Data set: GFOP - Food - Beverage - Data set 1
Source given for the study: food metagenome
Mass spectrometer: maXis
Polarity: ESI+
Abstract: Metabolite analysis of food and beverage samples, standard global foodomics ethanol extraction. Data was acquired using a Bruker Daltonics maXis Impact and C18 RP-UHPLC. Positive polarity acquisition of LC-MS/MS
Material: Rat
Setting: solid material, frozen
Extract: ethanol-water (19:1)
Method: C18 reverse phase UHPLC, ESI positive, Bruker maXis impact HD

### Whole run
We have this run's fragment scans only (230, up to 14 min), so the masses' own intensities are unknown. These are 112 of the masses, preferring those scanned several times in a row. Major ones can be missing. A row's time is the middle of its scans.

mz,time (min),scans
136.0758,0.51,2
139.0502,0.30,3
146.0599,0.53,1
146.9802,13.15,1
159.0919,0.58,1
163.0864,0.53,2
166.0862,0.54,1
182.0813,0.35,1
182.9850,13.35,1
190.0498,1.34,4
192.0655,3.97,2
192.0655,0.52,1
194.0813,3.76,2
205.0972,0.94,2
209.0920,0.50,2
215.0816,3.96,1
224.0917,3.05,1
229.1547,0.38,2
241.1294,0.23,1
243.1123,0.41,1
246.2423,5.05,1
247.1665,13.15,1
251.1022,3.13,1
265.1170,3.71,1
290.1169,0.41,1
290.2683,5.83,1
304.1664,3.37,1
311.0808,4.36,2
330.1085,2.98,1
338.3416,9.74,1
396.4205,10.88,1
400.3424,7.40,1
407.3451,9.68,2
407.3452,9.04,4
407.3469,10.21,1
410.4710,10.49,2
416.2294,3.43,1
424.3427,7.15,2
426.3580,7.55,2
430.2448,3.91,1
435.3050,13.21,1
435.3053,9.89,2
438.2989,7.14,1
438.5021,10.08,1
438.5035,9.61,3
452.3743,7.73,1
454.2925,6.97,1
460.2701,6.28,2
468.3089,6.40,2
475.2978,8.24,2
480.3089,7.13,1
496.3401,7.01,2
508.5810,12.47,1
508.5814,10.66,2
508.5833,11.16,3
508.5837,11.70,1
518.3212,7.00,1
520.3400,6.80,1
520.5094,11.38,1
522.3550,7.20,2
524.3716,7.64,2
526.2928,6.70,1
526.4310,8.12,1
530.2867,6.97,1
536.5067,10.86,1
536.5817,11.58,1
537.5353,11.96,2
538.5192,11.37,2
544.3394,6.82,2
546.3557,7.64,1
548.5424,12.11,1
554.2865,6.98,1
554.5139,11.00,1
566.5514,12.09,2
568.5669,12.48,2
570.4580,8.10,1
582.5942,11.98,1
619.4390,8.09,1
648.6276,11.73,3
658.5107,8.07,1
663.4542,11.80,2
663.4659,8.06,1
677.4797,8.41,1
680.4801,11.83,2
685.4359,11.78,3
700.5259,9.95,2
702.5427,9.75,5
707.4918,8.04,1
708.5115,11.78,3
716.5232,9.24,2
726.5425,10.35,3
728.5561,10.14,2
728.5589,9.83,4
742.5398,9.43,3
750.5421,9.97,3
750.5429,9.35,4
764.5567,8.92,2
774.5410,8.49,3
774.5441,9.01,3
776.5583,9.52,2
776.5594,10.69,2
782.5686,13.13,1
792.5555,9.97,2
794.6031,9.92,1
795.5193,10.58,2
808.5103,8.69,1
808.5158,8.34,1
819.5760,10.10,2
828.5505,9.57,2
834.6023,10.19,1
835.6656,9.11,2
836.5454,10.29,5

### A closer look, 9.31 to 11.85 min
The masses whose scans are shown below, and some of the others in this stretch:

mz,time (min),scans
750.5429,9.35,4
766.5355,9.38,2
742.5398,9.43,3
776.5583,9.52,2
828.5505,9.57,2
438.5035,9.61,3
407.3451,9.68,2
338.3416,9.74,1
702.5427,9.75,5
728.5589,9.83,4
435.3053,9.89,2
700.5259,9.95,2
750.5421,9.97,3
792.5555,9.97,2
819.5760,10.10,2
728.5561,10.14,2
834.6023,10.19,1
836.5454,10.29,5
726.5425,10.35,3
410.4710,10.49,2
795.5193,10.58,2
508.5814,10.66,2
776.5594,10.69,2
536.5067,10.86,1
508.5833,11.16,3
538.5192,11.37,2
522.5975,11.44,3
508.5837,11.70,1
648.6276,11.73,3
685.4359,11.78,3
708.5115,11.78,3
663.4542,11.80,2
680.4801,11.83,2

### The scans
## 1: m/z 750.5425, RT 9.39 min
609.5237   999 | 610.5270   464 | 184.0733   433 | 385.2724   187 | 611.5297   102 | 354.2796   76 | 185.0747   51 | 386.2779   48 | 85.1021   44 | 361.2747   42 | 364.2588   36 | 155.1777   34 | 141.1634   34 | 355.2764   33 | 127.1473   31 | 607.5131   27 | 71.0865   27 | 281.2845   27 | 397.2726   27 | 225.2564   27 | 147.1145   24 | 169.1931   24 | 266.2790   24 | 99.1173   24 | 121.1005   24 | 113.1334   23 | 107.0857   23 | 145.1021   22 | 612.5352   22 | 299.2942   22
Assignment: The ion is C43H77NO7P+.

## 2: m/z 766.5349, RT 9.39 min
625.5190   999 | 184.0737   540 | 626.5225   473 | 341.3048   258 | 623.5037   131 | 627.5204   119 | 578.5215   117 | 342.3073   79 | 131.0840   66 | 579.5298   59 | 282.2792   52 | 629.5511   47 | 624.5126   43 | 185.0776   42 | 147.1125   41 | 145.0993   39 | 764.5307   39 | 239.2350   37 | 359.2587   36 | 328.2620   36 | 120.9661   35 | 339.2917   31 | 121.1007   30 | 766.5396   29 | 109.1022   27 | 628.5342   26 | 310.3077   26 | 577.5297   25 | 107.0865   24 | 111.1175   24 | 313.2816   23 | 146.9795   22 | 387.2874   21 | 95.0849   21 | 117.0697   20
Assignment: The ion is C43H77NO8P+. Confidence 0.95. Likely class: Glycerophospholipids.
Annotated peaks: 766.5396 C43H77NO8P+ precursor; 629.5511 C41H73O4+ loss of C2H4NO4P; 624.5126 C37H71NO4P+ loss of C6H6O4; 341.3048 C21H41O3+; 282.2792 C18H36NO+; 184.0737 C5H15NO4P+

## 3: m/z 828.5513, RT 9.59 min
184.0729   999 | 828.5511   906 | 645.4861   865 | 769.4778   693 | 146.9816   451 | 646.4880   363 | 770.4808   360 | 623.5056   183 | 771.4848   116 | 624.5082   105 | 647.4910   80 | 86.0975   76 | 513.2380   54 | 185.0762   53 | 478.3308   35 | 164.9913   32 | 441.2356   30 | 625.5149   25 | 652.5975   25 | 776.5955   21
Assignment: Best ion formula, uncertain: C46H80NNaO8P+. Confidence 0.89. Likely class: Glycerophospholipids.
Annotated peaks: 828.5511 C46H80NNaO8P+ precursor; 769.4778 C43H71NaO8P+ loss of C3H9N; 624.5082 C35H72NNaO4P+; 623.5056 C41H67O4+; 513.2380 C27H39NaO6P+; 146.9816 C2H5NaO4P+; 86.0975 C5H12N+

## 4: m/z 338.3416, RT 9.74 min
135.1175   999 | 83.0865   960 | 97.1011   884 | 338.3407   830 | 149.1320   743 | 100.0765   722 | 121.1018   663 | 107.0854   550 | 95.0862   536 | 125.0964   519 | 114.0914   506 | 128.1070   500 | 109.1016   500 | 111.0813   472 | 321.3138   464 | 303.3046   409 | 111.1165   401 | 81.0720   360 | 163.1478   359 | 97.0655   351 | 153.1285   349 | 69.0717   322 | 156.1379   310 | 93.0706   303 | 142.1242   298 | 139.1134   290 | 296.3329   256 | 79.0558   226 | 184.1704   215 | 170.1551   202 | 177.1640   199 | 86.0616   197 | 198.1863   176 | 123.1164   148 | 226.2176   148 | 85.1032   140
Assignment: Likely formula C22H43NO ([M+H]+, ion C22H44NO+). Confidence 0.96. Likely class: Fatty Acyls.
Annotated peaks: 338.3407 C22H44NO+ precursor; 303.3046 C22H39+ loss of H2O + NH3; 296.3329 C20H42N+ loss of C2H2O; 226.2176 C14H28NO+ loss of C8H16; 198.1863 C12H24NO+ loss of C10H20; 184.1704 C11H22NO+ loss of C11H22; 177.1640 C13H21+; 170.1551 C10H20NO+ loss of C12H24; 163.1478 C12H19+; 156.1379 C9H18NO+ loss of C13H26; 153.1285 C10H17O+ loss of C12H27N; 149.1320 C11H17+; 135.1175 C10H15+; 128.1070 C7H14NO+; 125.0964 C8H13O+; 123.1164 C9H15+; 121.1018 C9H13+; 114.0914 C6H12NO+; 111.1165 C8H15+; 111.0813 C7H11O+; 109.1016 C8H13+; 107.0854 C8H11+; 100.0765 C5H10NO+; 97.1011 C7H13+; 97.0655 C6H9O+; 95.0862 C7H11+; 93.0706 C7H9+; 83.0865 C6H11+

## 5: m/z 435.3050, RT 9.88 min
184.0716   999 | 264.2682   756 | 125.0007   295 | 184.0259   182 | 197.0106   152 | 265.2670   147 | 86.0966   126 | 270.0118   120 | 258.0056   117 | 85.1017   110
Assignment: By mass alone: 86.0966 C5H12N+, 85.1017 C6H13+.

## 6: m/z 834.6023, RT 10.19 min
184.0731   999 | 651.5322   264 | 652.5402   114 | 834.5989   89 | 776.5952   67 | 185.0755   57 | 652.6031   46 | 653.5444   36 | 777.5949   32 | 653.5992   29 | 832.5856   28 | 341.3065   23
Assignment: [M+H]+ of PC 40:6, C48H84NO8P (rule-based lipid annotation). Sum composition; the individual chains are not resolved.
Annotated peaks: 834.5989 C48H85NO8P+ precursor; 776.5952 C46H83NO6P+ loss of C2H2O2; 652.6031 C44H78NO2+ loss of C4H7O6P; 651.5322 C36H76O7P+ loss of C12H9NO; 184.0731 C5H15NO4P+

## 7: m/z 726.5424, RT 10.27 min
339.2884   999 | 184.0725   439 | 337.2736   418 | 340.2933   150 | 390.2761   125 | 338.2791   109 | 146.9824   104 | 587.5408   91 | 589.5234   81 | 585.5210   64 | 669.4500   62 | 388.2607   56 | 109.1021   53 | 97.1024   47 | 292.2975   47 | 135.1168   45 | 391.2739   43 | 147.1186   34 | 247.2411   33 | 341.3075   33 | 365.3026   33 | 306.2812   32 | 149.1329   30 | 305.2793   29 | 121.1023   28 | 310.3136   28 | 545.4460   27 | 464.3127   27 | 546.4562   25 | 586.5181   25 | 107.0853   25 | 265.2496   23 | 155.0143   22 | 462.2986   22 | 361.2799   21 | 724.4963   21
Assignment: The ion is C41H77NO7P+.

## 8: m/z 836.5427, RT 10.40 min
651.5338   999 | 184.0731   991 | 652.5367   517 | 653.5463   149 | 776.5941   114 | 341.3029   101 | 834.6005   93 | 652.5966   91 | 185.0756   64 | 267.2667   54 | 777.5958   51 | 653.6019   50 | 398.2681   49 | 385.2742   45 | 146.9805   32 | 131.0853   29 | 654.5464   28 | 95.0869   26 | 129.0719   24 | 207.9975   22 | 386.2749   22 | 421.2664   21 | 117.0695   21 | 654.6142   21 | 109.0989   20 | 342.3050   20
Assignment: The ion is C46H79NO10P+.

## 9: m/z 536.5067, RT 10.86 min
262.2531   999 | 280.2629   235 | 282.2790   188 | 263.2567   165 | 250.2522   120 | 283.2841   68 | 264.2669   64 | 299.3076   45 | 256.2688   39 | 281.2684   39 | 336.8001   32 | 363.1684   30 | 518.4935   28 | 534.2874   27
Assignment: Tentatively the lipid Cer 34:2;O2 (C34H65NO3, [M+H]+). Confidence 0.54.
Annotated peaks: 282.2790 C18H36NO+; 280.2629 C18H34NO+; 262.2531 C18H32N+

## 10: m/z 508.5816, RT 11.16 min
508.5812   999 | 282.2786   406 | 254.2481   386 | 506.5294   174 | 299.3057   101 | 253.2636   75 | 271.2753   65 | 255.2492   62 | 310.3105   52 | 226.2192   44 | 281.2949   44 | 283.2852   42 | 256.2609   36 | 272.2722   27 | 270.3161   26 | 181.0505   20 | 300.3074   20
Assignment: The ion is C35H74N+. A better scan would help confirm this. Much of the strong signal is not assigned to this ion.

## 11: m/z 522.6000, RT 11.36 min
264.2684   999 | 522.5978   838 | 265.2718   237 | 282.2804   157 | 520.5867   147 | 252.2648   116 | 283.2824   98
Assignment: Best ion formula, uncertain: C36H76N+. A better scan would help confirm this.

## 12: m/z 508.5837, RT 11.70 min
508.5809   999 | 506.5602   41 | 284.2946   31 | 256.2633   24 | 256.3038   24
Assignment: Best ion formula, uncertain: C35H74N+. A better scan would help confirm this.

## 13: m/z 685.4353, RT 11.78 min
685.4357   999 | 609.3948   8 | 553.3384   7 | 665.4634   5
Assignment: Best ion formula, uncertain: C42H63NaO4P+. This ion alone may not settle the call.

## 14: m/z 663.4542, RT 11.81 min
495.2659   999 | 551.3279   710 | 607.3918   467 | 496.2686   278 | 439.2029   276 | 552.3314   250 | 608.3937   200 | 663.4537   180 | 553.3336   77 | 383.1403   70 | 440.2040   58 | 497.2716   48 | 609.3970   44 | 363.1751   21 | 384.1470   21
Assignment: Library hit: Tris(2,4-di-tert-butylphenyl)phosphate; C42H63O4P; [M+H]+; CC(C)(C)c1ccc(OP(=O)(Oc2ccc(C(C)(C)C)cc2C(C)(C)C)Oc2ccc(C(C)(C)C)cc2C(C)(C)C)c(C(C)(C)C)c1. Class: Organic acids and derivatives > Organic phosphoric acids and derivatives.
Annotated peaks: 663.4537 C42H64O4P+ precursor; 607.3918 C38H56O4P+ loss of C4H8; 551.3279 C34H48O4P+ loss of C8H16; 495.2659 C30H40O4P+ loss of C12H24; 439.2029 C26H32O4P+; 383.1403 C22H24O4P+

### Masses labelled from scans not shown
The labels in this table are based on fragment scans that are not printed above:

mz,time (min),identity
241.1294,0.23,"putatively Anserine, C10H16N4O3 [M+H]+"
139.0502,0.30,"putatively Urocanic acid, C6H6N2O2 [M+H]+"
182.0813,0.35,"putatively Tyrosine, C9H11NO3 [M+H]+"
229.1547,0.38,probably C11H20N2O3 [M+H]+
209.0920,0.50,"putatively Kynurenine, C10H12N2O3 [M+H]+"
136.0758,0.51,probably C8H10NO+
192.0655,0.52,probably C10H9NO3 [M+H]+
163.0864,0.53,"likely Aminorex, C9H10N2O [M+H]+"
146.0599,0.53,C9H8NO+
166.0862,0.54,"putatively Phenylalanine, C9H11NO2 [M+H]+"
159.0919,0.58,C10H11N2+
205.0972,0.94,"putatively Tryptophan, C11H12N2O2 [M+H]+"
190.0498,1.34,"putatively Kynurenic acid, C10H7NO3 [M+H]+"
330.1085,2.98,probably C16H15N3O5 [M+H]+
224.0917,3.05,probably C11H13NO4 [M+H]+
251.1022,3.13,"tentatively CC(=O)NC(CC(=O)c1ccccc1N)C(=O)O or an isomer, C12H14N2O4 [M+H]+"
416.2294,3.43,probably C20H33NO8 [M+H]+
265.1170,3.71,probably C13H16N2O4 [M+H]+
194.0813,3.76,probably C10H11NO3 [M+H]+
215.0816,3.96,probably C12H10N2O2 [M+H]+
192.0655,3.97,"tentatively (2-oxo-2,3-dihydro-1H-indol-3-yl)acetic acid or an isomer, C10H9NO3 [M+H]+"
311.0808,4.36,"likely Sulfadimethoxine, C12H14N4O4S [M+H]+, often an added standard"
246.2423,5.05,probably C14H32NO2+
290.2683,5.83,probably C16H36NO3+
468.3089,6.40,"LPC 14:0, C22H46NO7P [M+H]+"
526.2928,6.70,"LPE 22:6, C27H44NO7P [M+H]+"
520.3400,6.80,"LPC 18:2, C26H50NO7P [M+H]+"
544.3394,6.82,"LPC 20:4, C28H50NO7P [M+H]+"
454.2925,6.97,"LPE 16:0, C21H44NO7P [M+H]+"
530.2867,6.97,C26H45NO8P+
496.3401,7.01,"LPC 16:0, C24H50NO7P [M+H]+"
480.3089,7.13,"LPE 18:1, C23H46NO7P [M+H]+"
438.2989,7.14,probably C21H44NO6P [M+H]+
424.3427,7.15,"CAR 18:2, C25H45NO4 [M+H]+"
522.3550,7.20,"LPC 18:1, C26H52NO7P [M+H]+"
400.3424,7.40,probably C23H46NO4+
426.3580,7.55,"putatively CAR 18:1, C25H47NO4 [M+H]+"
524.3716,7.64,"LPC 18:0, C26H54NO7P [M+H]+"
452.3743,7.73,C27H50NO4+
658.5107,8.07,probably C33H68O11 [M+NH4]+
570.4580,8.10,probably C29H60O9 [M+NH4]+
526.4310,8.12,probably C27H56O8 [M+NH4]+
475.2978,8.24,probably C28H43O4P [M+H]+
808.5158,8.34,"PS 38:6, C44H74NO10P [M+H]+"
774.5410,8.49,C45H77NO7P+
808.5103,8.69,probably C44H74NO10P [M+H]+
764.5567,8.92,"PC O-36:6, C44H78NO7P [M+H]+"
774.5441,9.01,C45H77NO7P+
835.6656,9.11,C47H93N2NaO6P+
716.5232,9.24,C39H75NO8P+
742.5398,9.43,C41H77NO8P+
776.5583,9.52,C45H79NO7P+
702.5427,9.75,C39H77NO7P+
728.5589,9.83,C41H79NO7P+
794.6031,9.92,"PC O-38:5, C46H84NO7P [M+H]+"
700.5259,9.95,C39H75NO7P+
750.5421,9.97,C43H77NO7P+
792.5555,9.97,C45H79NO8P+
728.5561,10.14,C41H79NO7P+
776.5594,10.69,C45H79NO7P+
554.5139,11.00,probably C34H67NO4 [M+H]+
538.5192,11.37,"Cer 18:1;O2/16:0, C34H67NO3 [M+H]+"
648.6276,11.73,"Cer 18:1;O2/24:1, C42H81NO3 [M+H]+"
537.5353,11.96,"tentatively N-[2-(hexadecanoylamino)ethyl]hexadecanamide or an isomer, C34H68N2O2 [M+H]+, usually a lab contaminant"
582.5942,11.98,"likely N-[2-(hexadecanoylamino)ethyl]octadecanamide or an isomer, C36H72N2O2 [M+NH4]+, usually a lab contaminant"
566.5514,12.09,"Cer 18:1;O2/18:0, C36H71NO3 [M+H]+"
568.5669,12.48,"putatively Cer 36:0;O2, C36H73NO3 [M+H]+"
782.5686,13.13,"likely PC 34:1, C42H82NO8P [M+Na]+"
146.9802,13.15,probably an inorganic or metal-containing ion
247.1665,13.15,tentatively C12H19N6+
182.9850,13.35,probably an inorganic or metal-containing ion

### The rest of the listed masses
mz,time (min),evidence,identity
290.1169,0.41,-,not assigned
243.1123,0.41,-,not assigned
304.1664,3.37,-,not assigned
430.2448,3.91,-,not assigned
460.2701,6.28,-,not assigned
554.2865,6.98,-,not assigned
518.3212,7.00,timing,probably [M+Na]+ of the molecule that gives 496.3401 (LPC 16:0)
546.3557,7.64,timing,probably [M+Na]+ of the molecule that gives 524.3716 (LPC 18:0)
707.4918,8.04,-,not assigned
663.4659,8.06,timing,probably [M+Na]+ of the molecule that gives 658.5107 (C33H68O11)
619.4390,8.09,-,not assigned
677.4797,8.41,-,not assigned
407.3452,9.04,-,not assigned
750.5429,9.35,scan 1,probably C43H77NO7P+
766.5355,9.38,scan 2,C43H77NO8P+
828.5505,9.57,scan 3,tentatively C46H80NNaO8P+
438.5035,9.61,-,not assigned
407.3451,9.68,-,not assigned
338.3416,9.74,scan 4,probably C22H43NO [M+H]+
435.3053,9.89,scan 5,not assigned
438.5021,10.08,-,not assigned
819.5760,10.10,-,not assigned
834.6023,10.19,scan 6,"PC 40:6, C48H84NO8P [M+H]+"
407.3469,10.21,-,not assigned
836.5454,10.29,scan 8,probably C46H79NO10P+
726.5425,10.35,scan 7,probably C41H77NO7P+
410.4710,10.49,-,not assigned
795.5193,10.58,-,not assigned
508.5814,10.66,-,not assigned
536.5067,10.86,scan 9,"tentatively Cer 34:2;O2, C34H65NO3 [M+H]+"
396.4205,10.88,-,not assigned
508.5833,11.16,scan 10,probably C35H74N+ (the spectrum may be mixed)
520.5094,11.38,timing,probably [M+H-H2O]+ of the molecule that gives 538.5192 (Cer 18:1;O2/16:0)
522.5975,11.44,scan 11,tentatively C36H76N+
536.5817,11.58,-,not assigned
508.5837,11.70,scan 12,tentatively C35H74N+
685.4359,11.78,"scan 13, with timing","probably [M+Na]+ of the molecule that gives 663.4542 (putatively Tris(2,4-di-tert-butylphenyl)phosphate), usually a lab contaminant"
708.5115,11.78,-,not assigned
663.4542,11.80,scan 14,"putatively Tris(2,4-di-tert-butylphenyl)phosphate, C42H63O4P [M+H]+, usually a lab contaminant"
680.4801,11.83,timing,"probably [M+NH4]+ of the molecule that gives 663.4542 (putatively Tris(2,4-di-tert-butylphenyl)phosphate), usually a lab contaminant"
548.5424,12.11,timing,probably [M+H-H2O]+ of the molecule that gives 566.5514 (Cer 18:1;O2/18:0)
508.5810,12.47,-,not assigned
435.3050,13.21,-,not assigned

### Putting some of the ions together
- At 7.01 min, 2 masses probably come from one molecule, LPC 16:0 (C24H50NO7P): 496.3401 [M+H]+ and 518.3212 [M+Na]+.
- At 7.64 min, 2 masses probably come from one molecule, LPC 18:0 (C26H54NO7P): 524.3716 [M+H]+ and 546.3557 [M+Na]+.
- At 8.07 min, 2 masses probably come from one molecule, C33H68O11: 658.5107 [M+NH4]+ and 663.4659 [M+Na]+.
- At 11.37 min, 2 masses probably come from one molecule, Cer 18:1;O2/16:0 (C34H67NO3): 538.5192 [M+H]+ and 520.5094 [M+H-H2O]+.
- At 11.80 min, 3 masses probably come from one molecule, putatively Tris(2,4-di-tert-butylphenyl)phosphate (C42H63O4P), usually a lab contaminant: 663.4542 [M+H]+, 685.4359 [M+Na]+ and 680.4801 [M+NH4]+.
- At 12.09 min, 2 masses probably come from one molecule, Cer 18:1;O2/18:0 (C36H71NO3): 566.5514 [M+H]+ and 548.5424 [M+H-H2O]+.